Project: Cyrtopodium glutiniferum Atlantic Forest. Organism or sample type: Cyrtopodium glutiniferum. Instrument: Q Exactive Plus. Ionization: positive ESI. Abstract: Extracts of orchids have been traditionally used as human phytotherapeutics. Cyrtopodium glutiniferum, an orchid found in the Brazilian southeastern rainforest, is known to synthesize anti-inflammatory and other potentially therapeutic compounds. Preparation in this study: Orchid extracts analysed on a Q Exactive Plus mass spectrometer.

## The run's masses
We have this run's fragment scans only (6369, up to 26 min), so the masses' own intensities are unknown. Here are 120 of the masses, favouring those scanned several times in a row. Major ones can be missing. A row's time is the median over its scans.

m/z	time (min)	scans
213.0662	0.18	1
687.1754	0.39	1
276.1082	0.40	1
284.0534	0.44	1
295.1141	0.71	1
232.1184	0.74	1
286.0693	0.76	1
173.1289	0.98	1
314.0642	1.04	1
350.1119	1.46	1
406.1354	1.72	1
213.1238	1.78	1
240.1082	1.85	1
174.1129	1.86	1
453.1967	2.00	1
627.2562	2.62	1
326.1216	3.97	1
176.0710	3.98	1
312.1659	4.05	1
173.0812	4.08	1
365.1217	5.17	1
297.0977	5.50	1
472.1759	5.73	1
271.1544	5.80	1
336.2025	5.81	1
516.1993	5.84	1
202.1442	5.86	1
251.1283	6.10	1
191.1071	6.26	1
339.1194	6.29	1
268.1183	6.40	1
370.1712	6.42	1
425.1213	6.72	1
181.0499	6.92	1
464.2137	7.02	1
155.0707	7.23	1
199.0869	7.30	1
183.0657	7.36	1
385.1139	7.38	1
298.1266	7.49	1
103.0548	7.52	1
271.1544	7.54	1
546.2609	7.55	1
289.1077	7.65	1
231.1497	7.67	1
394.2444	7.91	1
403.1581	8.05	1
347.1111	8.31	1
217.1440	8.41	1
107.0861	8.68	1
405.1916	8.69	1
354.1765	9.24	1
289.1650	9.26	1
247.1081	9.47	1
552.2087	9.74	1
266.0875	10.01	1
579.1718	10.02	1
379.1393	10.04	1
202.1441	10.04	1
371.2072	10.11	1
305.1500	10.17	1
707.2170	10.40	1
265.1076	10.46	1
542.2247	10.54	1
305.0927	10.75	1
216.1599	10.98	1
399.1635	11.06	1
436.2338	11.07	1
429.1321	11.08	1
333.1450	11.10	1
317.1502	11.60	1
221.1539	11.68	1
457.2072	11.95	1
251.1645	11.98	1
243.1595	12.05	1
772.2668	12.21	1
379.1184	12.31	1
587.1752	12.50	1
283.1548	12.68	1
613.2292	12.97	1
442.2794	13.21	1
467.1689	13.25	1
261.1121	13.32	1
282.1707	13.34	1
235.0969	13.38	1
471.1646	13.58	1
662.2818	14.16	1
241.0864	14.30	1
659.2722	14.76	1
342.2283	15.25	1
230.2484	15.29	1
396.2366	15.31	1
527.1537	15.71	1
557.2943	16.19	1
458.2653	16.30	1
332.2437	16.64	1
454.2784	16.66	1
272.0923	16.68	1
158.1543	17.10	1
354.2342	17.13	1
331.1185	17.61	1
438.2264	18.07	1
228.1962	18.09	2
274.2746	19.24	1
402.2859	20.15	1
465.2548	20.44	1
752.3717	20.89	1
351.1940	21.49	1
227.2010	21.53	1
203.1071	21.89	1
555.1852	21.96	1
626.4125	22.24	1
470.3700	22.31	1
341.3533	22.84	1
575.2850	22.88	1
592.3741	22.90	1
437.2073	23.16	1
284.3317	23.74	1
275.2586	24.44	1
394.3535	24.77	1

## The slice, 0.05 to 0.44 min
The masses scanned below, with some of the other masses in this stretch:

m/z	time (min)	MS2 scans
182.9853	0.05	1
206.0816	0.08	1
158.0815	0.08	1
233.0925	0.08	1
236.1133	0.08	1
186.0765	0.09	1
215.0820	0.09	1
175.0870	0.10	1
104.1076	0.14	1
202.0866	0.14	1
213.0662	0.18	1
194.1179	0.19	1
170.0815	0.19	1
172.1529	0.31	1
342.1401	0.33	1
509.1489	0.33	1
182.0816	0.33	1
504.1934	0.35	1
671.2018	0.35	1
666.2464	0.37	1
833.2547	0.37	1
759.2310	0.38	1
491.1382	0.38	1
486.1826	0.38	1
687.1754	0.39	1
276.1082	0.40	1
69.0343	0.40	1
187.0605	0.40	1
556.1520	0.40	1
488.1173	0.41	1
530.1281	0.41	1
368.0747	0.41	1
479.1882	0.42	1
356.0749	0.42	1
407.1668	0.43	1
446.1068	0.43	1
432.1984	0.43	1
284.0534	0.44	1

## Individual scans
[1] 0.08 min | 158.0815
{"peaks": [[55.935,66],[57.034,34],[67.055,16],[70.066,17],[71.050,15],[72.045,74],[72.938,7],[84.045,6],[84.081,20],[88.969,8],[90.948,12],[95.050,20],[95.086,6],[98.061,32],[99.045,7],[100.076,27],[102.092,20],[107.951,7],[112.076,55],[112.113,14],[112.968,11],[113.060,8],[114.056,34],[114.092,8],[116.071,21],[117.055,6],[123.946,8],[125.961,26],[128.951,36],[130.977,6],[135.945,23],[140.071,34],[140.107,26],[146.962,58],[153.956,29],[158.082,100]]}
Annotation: The ion is C7H12NO3+.
Annotated peaks: 57.034 C3H5O+; 67.055 C5H7+ (loss of C2H5NO3); 70.066 C4H8N+ (loss of C3H4O3); 71.050 C4H7O+ (loss of C3H5NO2); 72.045 C3H6NO+ (loss of C4H6O2); 84.045 C4H6NO+ (loss of C3H6O2); 84.081 C5H10N+ (loss of C2H2O3); 95.050 C6H7O+ (loss of CH5NO2); 98.061 C5H8NO+ (loss of C2H4O2); 99.045 C5H7O2+ (loss of C2H5NO); 100.076 C5H10NO+ (loss of C2H2O2); 102.092 C5H12NO+ (loss of C2O2); 112.076 C6H10NO+ (loss of CH2O2); 113.060 C6H9O2+ (loss of CH3NO); 114.056 C5H8NO2+ (loss of C2H4O); 114.092 C6H12NO+ (loss of CO2); 116.071 C5H10NO2+ (loss of C2H2O); 117.055 C5H9O3+ (loss of C2H3N); 140.071 C7H10NO2+ (loss of H2O); 158.082 C7H12NO3+ (precursor)

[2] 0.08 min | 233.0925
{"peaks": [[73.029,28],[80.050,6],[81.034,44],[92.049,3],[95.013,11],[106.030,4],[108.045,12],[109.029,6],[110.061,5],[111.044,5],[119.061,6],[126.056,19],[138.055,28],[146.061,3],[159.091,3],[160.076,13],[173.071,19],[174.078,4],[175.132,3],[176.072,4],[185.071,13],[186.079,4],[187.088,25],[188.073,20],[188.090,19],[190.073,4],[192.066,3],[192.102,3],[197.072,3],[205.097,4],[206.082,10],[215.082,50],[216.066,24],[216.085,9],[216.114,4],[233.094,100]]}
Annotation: The ion is C12H13N2O3+.
Annotated peaks: 73.029 C3H5O2+; 80.050 C5H6N+; 81.034 C5H5O+; 92.049 C6H6N+; 95.013 C5H3O2+; 106.030 C6H4NO+; 108.045 C6H6NO+; 109.029 C6H5O2+; 110.061 C6H8NO+; 111.044 C6H7O2+; 119.061 C7H7N2+; 126.056 C6H8NO2+; 138.055 C7H8NO2+ (loss of C5H5NO); 146.061 C9H8NO+ (loss of C3H5NO2); 160.076 C10H10NO+ (loss of C2H3NO2); 176.072 C10H10NO2+ (loss of C2H3NO); 185.071 C11H9N2O+ (loss of CH4O2); 187.088 C11H11N2O+ (loss of CH2O2); 192.066 C10H10NO3+ (loss of C2H3N); 197.072 C12H9N2O+ (loss of 2 H2O); 206.082 C11H12NO3+ (loss of HCN); 215.082 C12H11N2O2+ (loss of H2O); 216.066 C12H10NO3+ (loss of NH3); 233.094 C12H13N2O3+ (precursor)

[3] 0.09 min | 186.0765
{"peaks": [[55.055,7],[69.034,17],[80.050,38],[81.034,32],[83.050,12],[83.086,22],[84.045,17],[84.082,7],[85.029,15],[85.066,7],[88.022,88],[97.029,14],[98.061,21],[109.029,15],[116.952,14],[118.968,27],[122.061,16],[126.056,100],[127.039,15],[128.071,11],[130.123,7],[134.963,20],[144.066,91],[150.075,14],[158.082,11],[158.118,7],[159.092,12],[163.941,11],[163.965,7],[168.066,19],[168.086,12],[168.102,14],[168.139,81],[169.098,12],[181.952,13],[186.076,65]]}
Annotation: The ion is C8H12NO4+.
Annotated peaks: 55.055 C4H7+; 69.034 C4H5O+; 80.050 C5H6N+; 81.034 C5H5O+; 83.050 C5H7O+; 83.086 C6H11+; 84.045 C4H6NO+; 84.082 C5H10N+; 85.029 C4H5O2+; 85.066 C5H9O+; 97.029 C5H5O2+ (loss of C3H7NO2); 98.061 C5H8NO+ (loss of C3H4O3); 109.029 C6H5O2+ (loss of C2H7NO2); 122.061 C7H8NO+ (loss of CH2O2 + H2O); 126.056 C6H8NO2+ (loss of C2H4O2); 127.039 C6H7O3+ (loss of C2H5NO); 128.071 C6H10NO2+ (loss of C2H2O2); 144.066 C6H10NO3+ (loss of C2H2O); 158.082 C7H12NO3+ (loss of CO); 168.066 C8H10NO3+ (loss of H2O); 186.076 C8H12NO4+ (precursor)

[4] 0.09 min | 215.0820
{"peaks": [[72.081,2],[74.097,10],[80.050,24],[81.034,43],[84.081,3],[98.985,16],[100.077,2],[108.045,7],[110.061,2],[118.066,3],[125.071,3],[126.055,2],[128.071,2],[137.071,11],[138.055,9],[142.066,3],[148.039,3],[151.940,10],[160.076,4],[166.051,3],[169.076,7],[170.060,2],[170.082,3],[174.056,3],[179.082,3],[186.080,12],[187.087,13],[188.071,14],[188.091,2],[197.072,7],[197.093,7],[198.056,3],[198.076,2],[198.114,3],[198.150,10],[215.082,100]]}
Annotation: The ion is C12H11N2O2+.
Annotated peaks: 80.050 C5H6N+; 81.034 C5H5O+; 108.045 C6H6NO+; 110.061 C6H8NO+; 118.066 C8H8N+ (loss of C4H3NO2); 126.055 C6H8NO2+ (loss of C6H3N); 138.055 C7H8NO2+ (loss of C5H3N); 142.066 C10H8N+ (loss of C2H3NO2); 148.039 C8H6NO2+ (loss of C4H5N); 160.076 C10H10NO+ (loss of C2HNO); 169.076 C11H9N2+ (loss of CH2O2); 170.060 C11H8NO+ (loss of CH3NO); 174.056 C10H8NO2+ (loss of C2H3N); 186.080 C11H10N2O+•; 187.087 C11H11N2O+ (loss of CO); 188.071 C11H10NO2+ (loss of HCN); 197.072 C12H9N2O+ (loss of H2O); 198.056 C12H8NO2+ (loss of NH3); 215.082 C12H11N2O2+ (precursor)

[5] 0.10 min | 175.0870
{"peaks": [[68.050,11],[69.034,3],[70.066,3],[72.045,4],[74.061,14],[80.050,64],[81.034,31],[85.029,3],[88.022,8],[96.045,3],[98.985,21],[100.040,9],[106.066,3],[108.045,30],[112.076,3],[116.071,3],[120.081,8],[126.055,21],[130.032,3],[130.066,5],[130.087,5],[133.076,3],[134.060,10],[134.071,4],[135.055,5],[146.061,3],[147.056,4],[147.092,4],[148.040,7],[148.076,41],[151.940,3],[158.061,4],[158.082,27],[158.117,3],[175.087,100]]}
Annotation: The ion is C10H11N2O+.
Annotated peaks: 68.050 C4H6N+; 69.034 C4H5O+; 70.066 C4H8N+; 72.045 C3H6NO+; 80.050 C5H6N+ (loss of C5H5NO); 81.034 C5H5O+ (loss of C5H6N2); 96.045 C5H6NO+ (loss of C5H5N); 106.066 C7H8N+ (loss of C3H3NO); 108.045 C6H6NO+ (loss of C4H5N); 120.081 C8H10N+ (loss of C2HNO); 130.066 C9H8N+ (loss of CH3NO); 133.076 C8H9N2+ (loss of C2H2O); 134.060 C8H8NO+ (loss of C2H3N); 135.055 C7H7N2O+ (loss of C3H4); 146.061 C9H8NO+ (loss of CH3N); 147.056 C8H7N2O+ (loss of C2H4); 147.092 C9H11N2+ (loss of CO); 148.076 C9H10NO+ (loss of HCN); 158.061 C10H8NO+ (loss of NH3); 175.087 C10H11N2O+ (precursor)

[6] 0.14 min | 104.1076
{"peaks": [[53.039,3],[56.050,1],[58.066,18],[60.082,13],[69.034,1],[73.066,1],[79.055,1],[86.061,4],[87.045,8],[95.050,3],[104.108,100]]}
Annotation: C5H14NO, seen as [M]+; assigned to Choline, C[N+](C)(C)CCO.
Annotated peaks: 53.039 C4H5+; 56.050 C3H6N+; 58.066 C3H8N+ dimethyliminium; 60.082 C3H10N+ protonated trimethylamine; 73.066 C4H9O+ (loss of CH5N); 104.108 C5H14NO+ (precursor)
Structure candidates for C5H14NO [M]+, most likely first: Choline, C[N+](C)(C)CCO: 96%; none of these: 4%

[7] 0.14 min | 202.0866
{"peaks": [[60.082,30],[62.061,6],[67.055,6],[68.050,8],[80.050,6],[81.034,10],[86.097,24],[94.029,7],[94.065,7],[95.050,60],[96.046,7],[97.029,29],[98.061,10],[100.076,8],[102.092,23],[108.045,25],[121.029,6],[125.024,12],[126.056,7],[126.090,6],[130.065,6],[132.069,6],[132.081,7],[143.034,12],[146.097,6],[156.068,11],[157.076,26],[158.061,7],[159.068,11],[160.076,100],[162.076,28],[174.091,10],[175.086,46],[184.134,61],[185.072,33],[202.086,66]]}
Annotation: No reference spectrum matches. No confident formula. Neutral losses: CO to 174.091, C2H2O to 160.076. By mass alone: 160.076 C10H10NO+, 159.068 C8H7N4+, 146.097 C10H12N+, 130.065 C9H8N+, 108.045 C6H6NO+, 97.029 C5H5O2+, 95.050 C6H7O+, 94.065 C6H8N+, 94.029 C5H4NO+, 81.034 C5H5O+, 80.050 C5H6N+, 68.050 C4H6N+, 67.055 C5H7+.

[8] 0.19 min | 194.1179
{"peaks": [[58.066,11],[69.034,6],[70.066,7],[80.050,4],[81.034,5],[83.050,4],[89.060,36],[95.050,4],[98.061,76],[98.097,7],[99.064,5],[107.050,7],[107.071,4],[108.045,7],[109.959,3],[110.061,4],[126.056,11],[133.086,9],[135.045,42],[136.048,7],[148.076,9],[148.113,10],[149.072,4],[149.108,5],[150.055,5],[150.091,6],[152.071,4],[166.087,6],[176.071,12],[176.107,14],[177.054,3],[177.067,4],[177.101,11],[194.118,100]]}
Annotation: The ion is C11H16NO2+.
Annotated peaks: 58.066 C3H8N+; 69.034 C4H5O+; 70.066 C4H8N+; 80.050 C5H6N+; 81.034 C5H5O+; 83.050 C5H7O+; 95.050 C6H7O+ (loss of C5H9NO); 98.061 C5H8NO+ (loss of C6H8O); 98.097 C6H12N+ (loss of C5H4O2); 107.050 C7H7O+ (loss of C4H9NO); 108.045 C6H6NO+ (loss of C5H10O); 110.061 C6H8NO+ (loss of C5H8O); 126.056 C6H8NO2+ (loss of C5H8); 135.045 C8H7O2+ (loss of C3H9N); 148.076 C9H10NO+ (loss of C2H6O); 148.113 C10H14N+ (loss of CH2O2); 150.055 C8H8NO2+ (loss of C3H8); 150.091 C9H12NO+ (loss of C2H4O); 152.071 C8H10NO2+ (loss of C3H6); 166.087 C9H12NO2+ (loss of C2H4); 176.107 C11H14NO+ (loss of H2O); 194.118 C11H16NO2+ (precursor)
Structure candidates for C11H15NO2 [M+H]+, most likely first: 2-(cyclopentylamino)-1-(furan-2-yl)ethanone, O=C(CNC1CCCC1)c1ccco1: 19%; none of these: 81%

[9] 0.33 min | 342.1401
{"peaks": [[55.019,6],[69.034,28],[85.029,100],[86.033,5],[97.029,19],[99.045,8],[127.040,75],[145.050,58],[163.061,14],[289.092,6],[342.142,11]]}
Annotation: Likely formula C12H20O10 ([M+NH4]+, ion C12H24NO10+).
Annotated peaks: 55.019 C3H3O+; 69.034 C4H5O+; 85.029 C4H5O2+; 97.029 C5H5O2+; 99.045 C5H7O2+; 127.040 C6H7O3+; 145.050 C6H9O4+; 163.061 C6H11O5+; 342.142 C12H24NO10+ (precursor)
Structure candidates for C12H20O10 [M+NH4]+, most likely first: bis-fructose 2',1:2,1'-dianhydride, OCC1OC2(COC3(CO2)OC(CO)C(O)C3O)C(O)C1O: 11%; OCC1OC(O)C(O)C(O)C1OC1OC2COC(C2O)C1O: 10%; OCC1OC2OCC3(OCC(O)C(O)C3O)OC2C(O)C1O: 10%; OCC1OC2OC3C(OC(CO)C(O)C3O)OC2C(O)C1O: 10%; OCC1OC2OCC3(OC(CO)C(O)C3O)OC2C(O)C1O: 9%; none of these: 50%

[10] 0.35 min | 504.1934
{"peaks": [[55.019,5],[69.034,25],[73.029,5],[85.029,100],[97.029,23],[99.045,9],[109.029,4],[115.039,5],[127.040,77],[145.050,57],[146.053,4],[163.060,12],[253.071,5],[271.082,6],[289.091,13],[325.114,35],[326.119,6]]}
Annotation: Likely formula C18H30O15 ([M+NH4]+, ion C18H34NO15+). Class: Organooxygen compounds.
Annotated peaks: 55.019 C3H3O+; 69.034 C4H5O+; 73.029 C3H5O2+; 85.029 C4H5O2+; 97.029 C5H5O2+; 99.045 C5H7O2+; 109.029 C6H5O2+; 115.039 C5H7O3+; 127.040 C6H7O3+; 145.050 C6H9O4+; 163.060 C6H11O5+; 253.071 C12H13O6+; 271.082 C12H15O7+; 325.114 C12H21O10+

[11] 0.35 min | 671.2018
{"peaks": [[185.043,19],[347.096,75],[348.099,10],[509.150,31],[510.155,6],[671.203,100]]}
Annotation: Comes out with scan 9, and together they fit one molecule, C12H20O10, as [M+NH4]+ there and [2M+Na]+ here. That would make the ion C24H40NaO20+.
Annotated peaks: 185.043 C6H10NaO5+; 347.096 C12H20NaO10+; 509.150 C18H30NaO15+; 671.203 C24H40NaO20+ (precursor)

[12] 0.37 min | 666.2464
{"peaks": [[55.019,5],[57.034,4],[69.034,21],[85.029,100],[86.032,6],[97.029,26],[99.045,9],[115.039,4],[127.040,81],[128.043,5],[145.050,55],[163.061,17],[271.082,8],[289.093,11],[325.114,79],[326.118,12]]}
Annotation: Elutes with scan 9, and the two masses fit one molecule, C12H20O10, as [M+NH4]+ there and [2M+NH4]+ here. The ion is then C24H44NO20+.
Annotated peaks: 55.019 C3H3O+; 57.034 C3H5O+; 69.034 C4H5O+; 85.029 C4H5O2+; 97.029 C5H5O2+; 99.045 C5H7O2+; 115.039 C5H7O3+; 127.040 C6H7O3+; 145.050 C6H9O4+; 163.061 C6H11O5+; 271.082 C12H15O7+; 289.093 C12H17O8+

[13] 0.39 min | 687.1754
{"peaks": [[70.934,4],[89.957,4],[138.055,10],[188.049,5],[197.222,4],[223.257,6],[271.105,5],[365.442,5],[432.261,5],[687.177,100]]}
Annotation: The ion is C24H40KO20+. This ion alone may not settle the call.

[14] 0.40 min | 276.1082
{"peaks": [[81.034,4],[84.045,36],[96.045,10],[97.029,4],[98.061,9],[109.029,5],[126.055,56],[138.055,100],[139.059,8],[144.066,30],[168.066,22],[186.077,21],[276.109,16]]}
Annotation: The ion is C11H18NO7+.
Annotated peaks: 81.034 C5H5O+; 84.045 C4H6NO+; 96.045 C5H6NO+; 97.029 C5H5O2+; 98.061 C5H8NO+; 109.029 C6H5O2+; 126.055 C6H8NO2+; 138.055 C7H8NO2+; 144.066 C6H10NO3+; 168.066 C8H10NO3+; 186.077 C8H12NO4+ (loss of C3H6O3); 276.109 C11H18NO7+ (precursor)

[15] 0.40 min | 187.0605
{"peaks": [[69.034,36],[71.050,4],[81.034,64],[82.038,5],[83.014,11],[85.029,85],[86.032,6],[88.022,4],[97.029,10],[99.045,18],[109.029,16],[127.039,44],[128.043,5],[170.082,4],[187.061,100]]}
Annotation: The ion is C8H11O5+.
Annotated peaks: 69.034 C4H5O+; 71.050 C4H7O+; 81.034 C5H5O+; 83.014 C4H3O2+; 85.029 C4H5O2+; 97.029 C5H5O2+ (loss of C3H6O3); 99.045 C5H7O2+ (loss of C3H4O3); 109.029 C6H5O2+ (loss of C2H6O3); 127.039 C6H7O3+ (loss of C2H4O2); 187.061 C8H11O5+ (precursor)

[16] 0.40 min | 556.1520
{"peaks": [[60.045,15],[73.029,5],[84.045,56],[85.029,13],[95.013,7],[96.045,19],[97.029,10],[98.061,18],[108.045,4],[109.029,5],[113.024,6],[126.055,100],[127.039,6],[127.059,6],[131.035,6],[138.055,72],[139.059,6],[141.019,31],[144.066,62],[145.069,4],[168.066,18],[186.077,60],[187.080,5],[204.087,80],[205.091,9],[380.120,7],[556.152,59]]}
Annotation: The ion is C20H30NO17+.
Annotated peaks: 60.045 C2H6NO+; 73.029 C3H5O2+; 84.045 C4H6NO+; 85.029 C4H5O2+; 95.013 C5H3O2+; 96.045 C5H6NO+; 97.029 C5H5O2+; 98.061 C5H8NO+; 108.045 C6H6NO+; 109.029 C6H5O2+; 113.024 C5H5O3+; 126.055 C6H8NO2+; 127.039 C6H7O3+; 131.035 C5H7O4+; 138.055 C7H8NO2+; 141.019 C6H5O4+; 144.066 C6H10NO3+; 168.066 C8H10NO3+; 186.077 C8H12NO4+; 204.087 C8H14NO5+; 380.120 C14H22NO11+; 556.152 C20H30NO17+ (precursor)

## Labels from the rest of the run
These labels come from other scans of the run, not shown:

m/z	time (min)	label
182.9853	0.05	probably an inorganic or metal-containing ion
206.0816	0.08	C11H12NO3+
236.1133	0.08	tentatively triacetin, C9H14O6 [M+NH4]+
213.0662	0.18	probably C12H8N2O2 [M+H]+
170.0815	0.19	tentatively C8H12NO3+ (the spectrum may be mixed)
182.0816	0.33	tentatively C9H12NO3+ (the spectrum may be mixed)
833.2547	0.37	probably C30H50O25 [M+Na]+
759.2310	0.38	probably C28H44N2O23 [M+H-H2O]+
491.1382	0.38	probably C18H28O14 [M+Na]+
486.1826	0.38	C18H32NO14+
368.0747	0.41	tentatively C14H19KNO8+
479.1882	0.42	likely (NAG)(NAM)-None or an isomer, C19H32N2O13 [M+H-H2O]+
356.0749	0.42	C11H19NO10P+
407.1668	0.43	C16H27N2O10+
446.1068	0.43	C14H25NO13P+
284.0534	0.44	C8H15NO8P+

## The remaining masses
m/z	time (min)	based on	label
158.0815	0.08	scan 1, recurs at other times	C7H12NO3+ (perhaps background, or a peak's tail)
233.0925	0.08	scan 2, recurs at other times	C12H13N2O3+ (perhaps background, or a peak's tail)
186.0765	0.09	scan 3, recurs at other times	C8H12NO4+ (perhaps background, or a peak's tail)
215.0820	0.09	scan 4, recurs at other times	C12H11N2O2+ (perhaps background, or a peak's tail)
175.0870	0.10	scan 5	C10H11N2O+
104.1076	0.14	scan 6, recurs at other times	Choline, C5H14NO [M]+ (perhaps background, or a peak's tail)
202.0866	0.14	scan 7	not assigned
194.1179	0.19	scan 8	C11H16NO2+
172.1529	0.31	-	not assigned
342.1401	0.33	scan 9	probably C12H20O10 [M+NH4]+
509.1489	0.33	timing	probably [M+Na]+ of the molecule that gives 504.1934 (C18H30O15)
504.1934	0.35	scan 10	probably C18H30O15 [M+NH4]+
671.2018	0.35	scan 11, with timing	probably [2M+Na]+ of the molecule that gives 342.1401 (C12H20O10)
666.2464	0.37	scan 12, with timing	probably [2M+NH4]+ of the molecule that gives 342.1401 (C12H20O10)
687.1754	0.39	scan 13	probably C24H40KO20+
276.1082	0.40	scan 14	C11H18NO7+
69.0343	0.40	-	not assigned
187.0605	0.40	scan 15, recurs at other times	C8H11O5+ (perhaps background, or a peak's tail)
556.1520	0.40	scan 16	C20H30NO17+
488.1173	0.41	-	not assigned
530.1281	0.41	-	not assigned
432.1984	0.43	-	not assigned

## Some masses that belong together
- At 0.33 min, 3 masses probably come from one molecule, C12H20O10: 342.1401 [M+NH4]+, 671.2018 [2M+Na]+ and 666.2464 [2M+NH4]+.
- At 0.35 min, 2 masses probably come from one molecule, C18H30O15: 504.1934 [M+NH4]+ and 509.1489 [M+Na]+.